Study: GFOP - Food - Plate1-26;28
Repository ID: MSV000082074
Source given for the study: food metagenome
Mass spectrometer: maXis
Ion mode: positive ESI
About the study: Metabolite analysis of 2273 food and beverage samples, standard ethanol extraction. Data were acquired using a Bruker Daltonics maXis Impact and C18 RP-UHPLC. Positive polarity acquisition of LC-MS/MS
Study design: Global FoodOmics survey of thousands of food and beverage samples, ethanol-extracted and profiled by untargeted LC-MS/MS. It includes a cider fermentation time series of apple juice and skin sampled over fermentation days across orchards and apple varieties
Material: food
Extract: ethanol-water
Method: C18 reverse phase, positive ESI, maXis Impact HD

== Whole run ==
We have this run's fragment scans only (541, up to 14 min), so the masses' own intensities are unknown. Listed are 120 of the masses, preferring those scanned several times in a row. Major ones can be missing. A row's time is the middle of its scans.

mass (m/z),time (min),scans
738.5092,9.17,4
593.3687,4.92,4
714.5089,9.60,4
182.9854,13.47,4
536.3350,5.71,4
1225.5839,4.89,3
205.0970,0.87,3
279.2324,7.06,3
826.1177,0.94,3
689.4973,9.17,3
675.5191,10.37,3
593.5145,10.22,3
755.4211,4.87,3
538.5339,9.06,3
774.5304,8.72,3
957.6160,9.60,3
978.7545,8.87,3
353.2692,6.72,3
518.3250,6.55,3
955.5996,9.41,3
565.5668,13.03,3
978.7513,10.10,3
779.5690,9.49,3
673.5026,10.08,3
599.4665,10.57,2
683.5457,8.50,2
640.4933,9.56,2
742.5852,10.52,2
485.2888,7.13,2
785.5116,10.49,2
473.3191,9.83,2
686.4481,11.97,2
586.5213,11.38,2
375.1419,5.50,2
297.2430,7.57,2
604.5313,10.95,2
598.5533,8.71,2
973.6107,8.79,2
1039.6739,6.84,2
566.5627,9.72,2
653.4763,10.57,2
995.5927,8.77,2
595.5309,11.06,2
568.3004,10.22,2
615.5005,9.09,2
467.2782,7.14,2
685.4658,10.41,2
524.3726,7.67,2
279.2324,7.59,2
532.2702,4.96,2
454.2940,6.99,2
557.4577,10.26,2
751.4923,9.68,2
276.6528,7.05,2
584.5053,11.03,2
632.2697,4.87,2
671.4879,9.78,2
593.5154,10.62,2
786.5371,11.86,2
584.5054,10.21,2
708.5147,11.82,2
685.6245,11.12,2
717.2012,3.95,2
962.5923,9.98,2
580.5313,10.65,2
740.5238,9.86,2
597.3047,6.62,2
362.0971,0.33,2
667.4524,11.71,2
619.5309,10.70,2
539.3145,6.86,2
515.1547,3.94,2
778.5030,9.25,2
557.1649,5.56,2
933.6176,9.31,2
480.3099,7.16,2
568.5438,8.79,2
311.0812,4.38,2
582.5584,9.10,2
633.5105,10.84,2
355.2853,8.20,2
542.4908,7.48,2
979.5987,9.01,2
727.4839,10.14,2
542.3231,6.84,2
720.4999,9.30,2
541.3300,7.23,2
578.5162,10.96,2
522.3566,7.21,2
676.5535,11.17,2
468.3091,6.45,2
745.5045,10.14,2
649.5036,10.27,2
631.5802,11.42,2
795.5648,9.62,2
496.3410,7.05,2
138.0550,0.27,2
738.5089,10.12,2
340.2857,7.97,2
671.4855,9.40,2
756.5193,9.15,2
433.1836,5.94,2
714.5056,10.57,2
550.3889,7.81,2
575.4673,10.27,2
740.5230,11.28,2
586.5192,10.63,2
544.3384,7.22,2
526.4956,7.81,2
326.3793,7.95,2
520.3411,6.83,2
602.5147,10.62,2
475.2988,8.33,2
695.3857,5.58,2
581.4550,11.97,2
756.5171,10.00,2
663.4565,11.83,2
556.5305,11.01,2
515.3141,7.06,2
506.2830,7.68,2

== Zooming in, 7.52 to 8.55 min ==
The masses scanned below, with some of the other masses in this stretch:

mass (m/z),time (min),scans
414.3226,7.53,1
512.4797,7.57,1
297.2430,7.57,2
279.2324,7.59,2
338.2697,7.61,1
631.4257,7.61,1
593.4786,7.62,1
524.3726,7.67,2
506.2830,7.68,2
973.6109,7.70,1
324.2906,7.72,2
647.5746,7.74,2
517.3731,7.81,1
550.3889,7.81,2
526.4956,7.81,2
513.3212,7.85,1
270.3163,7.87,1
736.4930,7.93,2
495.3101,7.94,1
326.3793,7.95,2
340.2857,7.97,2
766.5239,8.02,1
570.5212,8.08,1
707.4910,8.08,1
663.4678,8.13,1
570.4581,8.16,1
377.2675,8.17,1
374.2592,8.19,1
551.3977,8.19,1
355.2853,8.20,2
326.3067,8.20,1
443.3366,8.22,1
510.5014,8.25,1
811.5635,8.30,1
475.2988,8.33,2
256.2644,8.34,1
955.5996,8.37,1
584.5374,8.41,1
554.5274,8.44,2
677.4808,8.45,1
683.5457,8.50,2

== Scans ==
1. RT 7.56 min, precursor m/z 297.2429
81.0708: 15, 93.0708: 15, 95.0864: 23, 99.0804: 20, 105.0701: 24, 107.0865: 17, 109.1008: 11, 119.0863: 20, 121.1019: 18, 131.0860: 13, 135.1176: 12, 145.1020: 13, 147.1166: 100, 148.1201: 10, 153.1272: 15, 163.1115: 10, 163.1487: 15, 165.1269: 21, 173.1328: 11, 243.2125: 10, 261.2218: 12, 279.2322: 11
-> The ion is C18H33O3+. (p = 1.00).
Peak assignments: 279.2322 C18H31O2+ (H2O lost) | 261.2218 C18H29O+ (2 H2O lost) | 243.2125 C18H27+ (3 H2O lost) | 165.1269 C11H17O+ | 163.1487 C12H19+ | 163.1115 C11H15O+ | 153.1272 C10H17O+ | 147.1166 C11H15+ | 145.1020 C11H13+ | 135.1176 C10H15+ | 131.0860 C10H11+ | 121.1019 C9H13+ | 119.0863 C9H11+ | 109.1008 C8H13+ | 107.0865 C8H11+ | 105.0701 C8H9+ | 99.0804 C6H11O+ | 95.0864 C7H11+ | 93.0708 C7H9+ | 81.0708 C6H9+

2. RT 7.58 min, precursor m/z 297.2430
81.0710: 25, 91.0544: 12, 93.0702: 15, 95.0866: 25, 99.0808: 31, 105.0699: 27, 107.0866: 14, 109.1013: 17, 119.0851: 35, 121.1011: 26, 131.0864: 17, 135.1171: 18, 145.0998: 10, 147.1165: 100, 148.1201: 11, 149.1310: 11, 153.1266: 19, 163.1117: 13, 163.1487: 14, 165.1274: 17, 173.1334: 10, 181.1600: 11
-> The ion is C18H33O3+. (p = 1.00).
Peak assignments: 181.1600 C12H21O+ | 165.1274 C11H17O+ | 163.1487 C12H19+ | 163.1117 C11H15O+ | 147.1165 C11H15+ | 135.1171 C10H15+ | 131.0864 C10H11+ | 121.1011 C9H13+ | 119.0851 C9H11+ | 109.1013 C8H13+ | 107.0866 C8H11+ | 105.0699 C8H9+ | 99.0808 C6H11O+ | 95.0866 C7H11+ | 93.0702 C7H9+ | 91.0544 C7H7+ | 81.0710 C6H9+

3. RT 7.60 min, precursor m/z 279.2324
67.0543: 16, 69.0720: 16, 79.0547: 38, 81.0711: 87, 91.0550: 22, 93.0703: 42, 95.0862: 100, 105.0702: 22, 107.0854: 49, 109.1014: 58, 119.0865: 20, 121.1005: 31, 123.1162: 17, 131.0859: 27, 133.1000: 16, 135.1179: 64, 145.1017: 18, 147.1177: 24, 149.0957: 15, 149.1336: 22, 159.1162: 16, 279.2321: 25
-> The ion is C18H31O2+. (p = 1.00).
Peak assignments: 279.2321 C18H31O2+ (precursor) | 149.1336 C11H17+ | 149.0957 C10H13O+ | 147.1177 C11H15+ | 145.1017 C11H13+ | 135.1179 C10H15+ | 131.0859 C10H11+ | 123.1162 C9H15+ | 121.1005 C9H13+ | 119.0865 C9H11+ | 109.1014 C8H13+ | 107.0854 C8H11+ | 105.0702 C8H9+ | 95.0862 C7H11+ | 93.0703 C7H9+ | 91.0550 C7H7+ | 79.0547 C6H7+ | 67.0543 C5H7+

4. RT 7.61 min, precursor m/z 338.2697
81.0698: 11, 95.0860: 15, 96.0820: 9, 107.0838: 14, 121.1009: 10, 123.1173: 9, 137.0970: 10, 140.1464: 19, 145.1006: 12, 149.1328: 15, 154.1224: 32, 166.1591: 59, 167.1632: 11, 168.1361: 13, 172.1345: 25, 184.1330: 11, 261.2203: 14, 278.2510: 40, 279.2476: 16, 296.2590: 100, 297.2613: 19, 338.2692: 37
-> The ion is C20H36NO3+. (p = 1.00).
Peak assignments: 338.2692 C20H36NO3+ (precursor) | 296.2590 C18H34NO2+ (C2H2O lost) | 261.2203 C18H29O+ (C2H7NO2 lost) | 184.1330 C10H18NO2+ | 172.1345 C9H18NO2+ | 166.1591 C11H20N+ | 154.1224 C9H16NO+ | 149.1328 C11H17+ | 145.1006 C11H13+ | 137.0970 C9H13O+ | 123.1173 C9H15+ | 121.1009 C9H13+ | 96.0820 C6H10N+ | 95.0860 C7H11+ | 81.0698 C6H9+
Candidates for C20H35NO3 [M+H]+, with the chance of each: 2-acetamidooctadeca-9,12-dienoic acid, CCCCCC=CCC=CCCCCCCC(NC(C)=O)C(=O)O, p=0.27 | something else, p=0.73

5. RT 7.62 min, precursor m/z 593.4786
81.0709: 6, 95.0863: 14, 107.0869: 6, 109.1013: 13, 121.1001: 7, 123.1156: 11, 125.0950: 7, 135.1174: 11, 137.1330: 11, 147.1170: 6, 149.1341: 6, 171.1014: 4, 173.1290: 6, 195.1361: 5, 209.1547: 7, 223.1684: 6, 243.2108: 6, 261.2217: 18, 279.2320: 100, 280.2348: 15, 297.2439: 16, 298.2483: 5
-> The ion is C36H65O6+. (p = 1.00). Likely class: Fatty Acyls.
Peak assignments: 297.2439 C18H33O3+ | 279.2320 C18H31O2+ | 261.2217 C18H29O+ | 243.2108 C18H27+ | 209.1547 C13H21O2+ | 171.1014 C9H15O3+ | 147.1170 C11H15+ | 137.1330 C10H17+ | 135.1174 C10H15+ | 109.1013 C8H13+ | 95.0863 C7H11+ | 81.0709 C6H9+

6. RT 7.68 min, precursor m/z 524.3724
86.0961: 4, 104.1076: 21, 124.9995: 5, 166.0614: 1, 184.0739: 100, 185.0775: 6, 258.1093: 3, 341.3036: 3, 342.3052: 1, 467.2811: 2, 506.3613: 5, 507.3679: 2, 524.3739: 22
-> Fragments are those of a lysophosphatidylcholine. Mass fits LPC 18:0, C26H54NO7P, as [M+H]+.
Peak assignments: 524.3739 C26H55NO7P+ (precursor) | 506.3613 C26H53NO6P+ (H2O lost) | 184.0739 C5H15NO4P+ | 124.9995 C2H6O4P+ | 104.1076 C5H14NO+

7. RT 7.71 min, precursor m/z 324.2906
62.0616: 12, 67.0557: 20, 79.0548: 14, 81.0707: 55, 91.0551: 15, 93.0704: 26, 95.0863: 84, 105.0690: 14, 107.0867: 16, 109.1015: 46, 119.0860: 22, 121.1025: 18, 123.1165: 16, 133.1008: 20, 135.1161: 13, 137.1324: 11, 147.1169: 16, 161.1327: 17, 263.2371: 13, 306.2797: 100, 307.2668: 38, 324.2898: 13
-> The ion is C20H38NO2+. (p = 1.00).
Peak assignments: 324.2898 C20H38NO2+ (precursor) | 306.2797 C20H36NO+ (H2O lost) | 263.2371 C18H31O+ (C2H7NO lost) | 161.1327 C12H17+ | 147.1169 C11H15+ | 137.1324 C10H17+ | 133.1008 C10H13+ | 123.1165 C9H15+ | 119.0860 C9H11+ | 109.1015 C8H13+ | 107.0867 C8H11+ | 95.0863 C7H11+ | 93.0704 C7H9+ | 91.0551 C7H7+ | 81.0707 C6H9+ | 79.0548 C6H7+

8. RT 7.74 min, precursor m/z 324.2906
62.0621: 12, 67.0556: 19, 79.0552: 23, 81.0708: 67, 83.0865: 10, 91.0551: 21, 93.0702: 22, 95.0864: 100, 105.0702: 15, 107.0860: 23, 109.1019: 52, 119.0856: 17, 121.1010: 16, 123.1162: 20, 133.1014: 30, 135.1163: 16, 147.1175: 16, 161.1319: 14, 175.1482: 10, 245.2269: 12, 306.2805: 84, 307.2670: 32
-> The ion is C20H38NO2+. (p = 1.00).
Peak assignments: 306.2805 C20H36NO+ (H2O lost) | 245.2269 C18H29+ | 175.1482 C13H19+ | 147.1175 C11H15+ | 135.1163 C10H15+ | 133.1014 C10H13+ | 123.1162 C9H15+ | 121.1010 C9H13+ | 119.0856 C9H11+ | 109.1019 C8H13+ | 107.0860 C8H11+ | 105.0702 C8H9+ | 95.0864 C7H11+ | 93.0702 C7H9+ | 91.0551 C7H7+ | 83.0865 C6H11+ | 81.0708 C6H9+ | 79.0552 C6H7+

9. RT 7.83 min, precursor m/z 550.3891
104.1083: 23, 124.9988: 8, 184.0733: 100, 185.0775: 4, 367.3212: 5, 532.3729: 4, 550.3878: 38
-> LPC 20:1, C28H56NO7P, [M+H]+; lysophosphatidylcholine by its class-specific fragments.
Peak assignments: 550.3878 C28H57NO7P+ (precursor) | 367.3212 C23H43O3+ | 184.0733 C5H15NO4P+

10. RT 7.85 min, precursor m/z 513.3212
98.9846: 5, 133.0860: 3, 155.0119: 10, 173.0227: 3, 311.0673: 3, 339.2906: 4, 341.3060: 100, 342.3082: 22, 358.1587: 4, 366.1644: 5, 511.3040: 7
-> Likely the lipid LPG 18:0 (C24H49O9P, [M+H]+). (p = 0.73).
Peak assignments: 341.3060 C21H41O3+ | 98.9846 H4O4P+

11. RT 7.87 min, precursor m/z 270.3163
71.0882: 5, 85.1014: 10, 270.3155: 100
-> The ion is C18H40N+. (p = 1.00). Likely class: Organonitrogen compounds.
Peak assignments: 270.3155 C18H40N+ (precursor) | 85.1014 C6H13+

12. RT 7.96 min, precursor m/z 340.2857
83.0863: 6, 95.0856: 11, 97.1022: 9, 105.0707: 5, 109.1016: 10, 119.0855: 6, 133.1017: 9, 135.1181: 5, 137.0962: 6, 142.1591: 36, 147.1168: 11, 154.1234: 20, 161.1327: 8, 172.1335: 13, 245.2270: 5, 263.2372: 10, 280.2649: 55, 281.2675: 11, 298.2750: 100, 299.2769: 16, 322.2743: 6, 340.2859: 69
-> C20H38NO3+; most likely C20H37NO3 as [M+H]+. No structure assigned. (p = 0.78).
Peak assignments: 340.2859 C20H38NO3+ (precursor) | 322.2743 C20H36NO2+ (H2O lost) | 298.2750 C18H36NO2+ (C2H2O lost) | 280.2649 C18H34NO+ (C2H4O2 lost) | 263.2372 C18H31O+ (C2H7NO2 lost) | 245.2270 C18H29+ | 172.1335 C9H18NO2+ | 161.1327 C12H17+ | 154.1234 C9H16NO+ | 147.1168 C11H15+ | 142.1591 C9H20N+ | 137.0962 C9H13O+ | 135.1181 C10H15+ | 133.1017 C10H13+ | 119.0855 C9H11+ | 109.1016 C8H13+ | 105.0707 C8H9+ | 97.1022 C7H13+ | 95.0856 C7H11+ | 83.0863 C6H11+

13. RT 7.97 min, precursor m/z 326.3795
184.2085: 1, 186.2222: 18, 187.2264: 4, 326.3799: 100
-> [M]+ of C22H48N: Didecyl-dimethylammonium, CCCCCCCCCC[N+](C)(C)CCCCCCCCCC, or an isomer much like it. (p = 0.96). Likely class: Organonitrogen compounds.
Peak assignments: 326.3799 C22H48N+ (precursor) | 186.2222 C12H28N+

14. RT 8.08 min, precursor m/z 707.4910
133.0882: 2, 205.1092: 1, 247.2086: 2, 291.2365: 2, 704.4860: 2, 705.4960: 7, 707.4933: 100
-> Tentative composition C35H72NaO12+. Another ion of the same compound would help confirm this.

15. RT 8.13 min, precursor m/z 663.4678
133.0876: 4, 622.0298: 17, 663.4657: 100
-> Tentative composition C33H68NaO11+. Another ion of the same compound would help confirm this.

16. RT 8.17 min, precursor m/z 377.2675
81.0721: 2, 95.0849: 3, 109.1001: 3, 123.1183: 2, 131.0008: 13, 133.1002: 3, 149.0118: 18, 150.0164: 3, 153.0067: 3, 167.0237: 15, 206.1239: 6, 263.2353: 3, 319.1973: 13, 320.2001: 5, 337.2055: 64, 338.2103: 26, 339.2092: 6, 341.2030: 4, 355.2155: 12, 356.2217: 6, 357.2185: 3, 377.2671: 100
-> The ion is C21H38NaO4+. Another ion of the same compound would help confirm this. Much of the strong signal is not assigned to this ion.

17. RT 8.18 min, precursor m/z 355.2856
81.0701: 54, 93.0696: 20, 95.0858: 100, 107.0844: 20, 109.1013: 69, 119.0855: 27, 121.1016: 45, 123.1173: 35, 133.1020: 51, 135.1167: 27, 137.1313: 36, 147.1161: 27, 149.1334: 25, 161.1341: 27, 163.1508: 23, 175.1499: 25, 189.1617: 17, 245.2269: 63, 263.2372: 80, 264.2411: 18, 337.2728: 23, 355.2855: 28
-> C21H39O4+; most likely C21H38O4 as [M+H]+. No structure assigned. (p = 0.95).
Peak assignments: 355.2855 C21H39O4+ (precursor) | 337.2728 C21H37O3+ (H2O lost) | 263.2372 C18H31O+ (C3H8O3 lost) | 245.2269 C18H29+ | 149.1334 C11H17+ | 135.1167 C10H15+ | 133.1020 C10H13+ | 123.1173 C9H15+ | 121.1016 C9H13+ | 119.0855 C9H11+ | 109.1013 C8H13+ | 95.0858 C7H11+ | 93.0696 C7H9+ | 81.0701 C6H9+

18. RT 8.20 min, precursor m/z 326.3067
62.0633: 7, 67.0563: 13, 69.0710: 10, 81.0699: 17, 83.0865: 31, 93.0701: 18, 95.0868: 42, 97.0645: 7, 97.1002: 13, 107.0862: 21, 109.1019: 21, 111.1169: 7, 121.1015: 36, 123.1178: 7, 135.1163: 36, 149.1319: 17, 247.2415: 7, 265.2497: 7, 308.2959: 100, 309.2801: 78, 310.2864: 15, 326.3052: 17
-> A weak lead: NAE 18:1, C20H39NO2, [M+H]+. (p = 0.52).
Peak assignments: 326.3052 C20H40NO2+ (precursor) | 309.2801 C20H37O2+ (NH3 lost) | 308.2959 C20H38NO+ (H2O lost) | 247.2415 C18H31+ | 149.1319 C11H17+ | 135.1163 C10H15+ | 123.1178 C9H15+ | 121.1015 C9H13+ | 111.1169 C8H15+ | 109.1019 C8H13+ | 107.0862 C8H11+ | 97.0645 C6H9O+ | 93.0701 C7H9+ | 83.0865 C6H11+ | 81.0699 C6H9+ | 69.0710 C5H9+

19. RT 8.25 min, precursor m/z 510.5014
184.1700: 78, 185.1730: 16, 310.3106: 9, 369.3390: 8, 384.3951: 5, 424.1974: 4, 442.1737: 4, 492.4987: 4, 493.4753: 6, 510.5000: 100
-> C31H64N3O2+; most likely C31H63N3O2 as [M+H]+. No structure assigned. (p = 0.95).
Peak assignments: 510.5000 C31H64N3O2+ (precursor) | 493.4753 C31H61N2O2+ (NH3 lost) | 384.3951 C23H50N3O+ | 310.3106 C20H40NO+ | 184.1700 C11H22NO+
Candidates for C31H63N3O2 [M+H]+, with the chance of each: CCCCCCCCCCCCCCCC(=O)NCCCCNCCCNC(=O)CCCCCCC (in silico), p=0.20 | something else, p=0.80

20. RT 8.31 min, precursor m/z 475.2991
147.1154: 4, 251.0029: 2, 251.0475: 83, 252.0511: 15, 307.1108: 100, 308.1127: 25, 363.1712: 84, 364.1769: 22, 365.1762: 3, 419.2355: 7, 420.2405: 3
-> C28H44O4P+; most likely C28H43O4P as [M+H]+. No structure assigned. (p = 0.90).
Peak assignments: 419.2355 C24H36O4P+ (C4H8 lost) | 363.1712 C20H28O4P+ | 307.1108 C16H20O4P+ | 251.0475 C12H12O4P+

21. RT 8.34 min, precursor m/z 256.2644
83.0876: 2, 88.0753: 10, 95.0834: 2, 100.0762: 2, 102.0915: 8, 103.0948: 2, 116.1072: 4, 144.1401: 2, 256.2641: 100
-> [M+H]+ of C16H33NO; probably Palmitamide, CCCCCCCCCCCCCCCC(N)=O or a near isomer. (p = 0.76). Likely class: Fatty Acyls.
Peak assignments: 256.2641 C16H34NO+ (precursor) | 116.1072 C6H14NO+ | 102.0915 C5H12NO+ | 100.0762 C5H10NO+ | 88.0753 C4H10NO+

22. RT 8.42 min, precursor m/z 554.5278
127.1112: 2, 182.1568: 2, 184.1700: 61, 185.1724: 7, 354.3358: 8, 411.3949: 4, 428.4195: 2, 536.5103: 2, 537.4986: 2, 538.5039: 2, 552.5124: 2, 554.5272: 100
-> Candidate ion formulas, none certain: C33H68N3O3+ 0.52; C38H68NO+ 0.31. If right, neutral C33H67N3O3, [M+H]+. Assuming C33H68N3O3+: fragment formulas: 411.3949 C25H51N2O2+, 354.3358 C22H44NO2+, 184.1700 C11H22NO+. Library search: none.

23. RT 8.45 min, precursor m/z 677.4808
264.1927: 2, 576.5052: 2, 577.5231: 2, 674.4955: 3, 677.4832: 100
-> Tentative composition C34H70NaO11+. Another ion of the same compound would help confirm this.

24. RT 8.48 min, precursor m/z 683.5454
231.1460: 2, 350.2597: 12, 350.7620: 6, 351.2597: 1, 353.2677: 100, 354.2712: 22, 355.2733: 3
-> The ion is C38H76NaO8+. (p = 0.99)

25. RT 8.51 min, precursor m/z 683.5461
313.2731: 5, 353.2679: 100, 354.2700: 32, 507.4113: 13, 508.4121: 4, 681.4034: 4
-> The ion is C38H76NaO8+. A better scan would help confirm this. (p = 0.97).
Peak assignments: 313.2731 C19H37O3+

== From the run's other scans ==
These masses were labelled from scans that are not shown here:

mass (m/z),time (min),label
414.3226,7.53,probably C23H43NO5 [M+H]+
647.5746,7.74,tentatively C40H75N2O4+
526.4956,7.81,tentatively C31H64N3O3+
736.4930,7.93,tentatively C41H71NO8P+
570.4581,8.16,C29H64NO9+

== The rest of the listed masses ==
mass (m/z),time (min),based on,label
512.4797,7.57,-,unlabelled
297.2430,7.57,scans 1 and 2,C18H33O3+
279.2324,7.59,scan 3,C18H31O2+
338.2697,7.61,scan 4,C20H36NO3+
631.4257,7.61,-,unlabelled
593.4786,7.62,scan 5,C36H65O6+
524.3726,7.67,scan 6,"LPC 18:0, C26H54NO7P [M+H]+"
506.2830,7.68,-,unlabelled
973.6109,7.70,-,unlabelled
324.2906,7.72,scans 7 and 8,C20H38NO2+
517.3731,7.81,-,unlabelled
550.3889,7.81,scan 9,"LPC 20:1, C28H56NO7P [M+H]+"
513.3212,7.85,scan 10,"likely LPG 18:0, C24H49O9P [M+H]+"
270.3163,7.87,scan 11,C18H40N+
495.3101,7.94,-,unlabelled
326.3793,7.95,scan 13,"Didecyl-dimethylammonium or an isomer, C22H48N [M]+, usually a lab contaminant"
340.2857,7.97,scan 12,probably C20H37NO3 [M+H]+
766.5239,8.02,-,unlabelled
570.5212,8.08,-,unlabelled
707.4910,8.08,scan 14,tentatively C35H72NaO12+
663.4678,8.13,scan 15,tentatively C33H68NaO11+
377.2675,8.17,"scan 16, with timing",probably [M+Na]+ of the molecule that gives 355.2853 (C21H38O4)
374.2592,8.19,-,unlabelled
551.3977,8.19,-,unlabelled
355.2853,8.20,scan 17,probably C21H38O4 [M+H]+
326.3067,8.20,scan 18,"tentatively NAE 18:1, C20H39NO2 [M+H]+"
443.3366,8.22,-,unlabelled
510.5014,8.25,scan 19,probably C31H63N3O2 [M+H]+
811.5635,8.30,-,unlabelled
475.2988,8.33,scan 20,probably C28H43O4P [M+H]+
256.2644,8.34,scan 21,"likely Palmitamide or an isomer, C16H33NO [M+H]+, usually a lab contaminant"
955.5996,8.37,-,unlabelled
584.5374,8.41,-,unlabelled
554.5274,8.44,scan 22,unlabelled
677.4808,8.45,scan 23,tentatively C34H70NaO11+
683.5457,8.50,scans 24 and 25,C38H76NaO8+

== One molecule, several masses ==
- At 8.20 min, 2 masses probably come from one molecule, C21H38O4: 355.2853 [M+H]+ and 377.2675 [M+Na]+.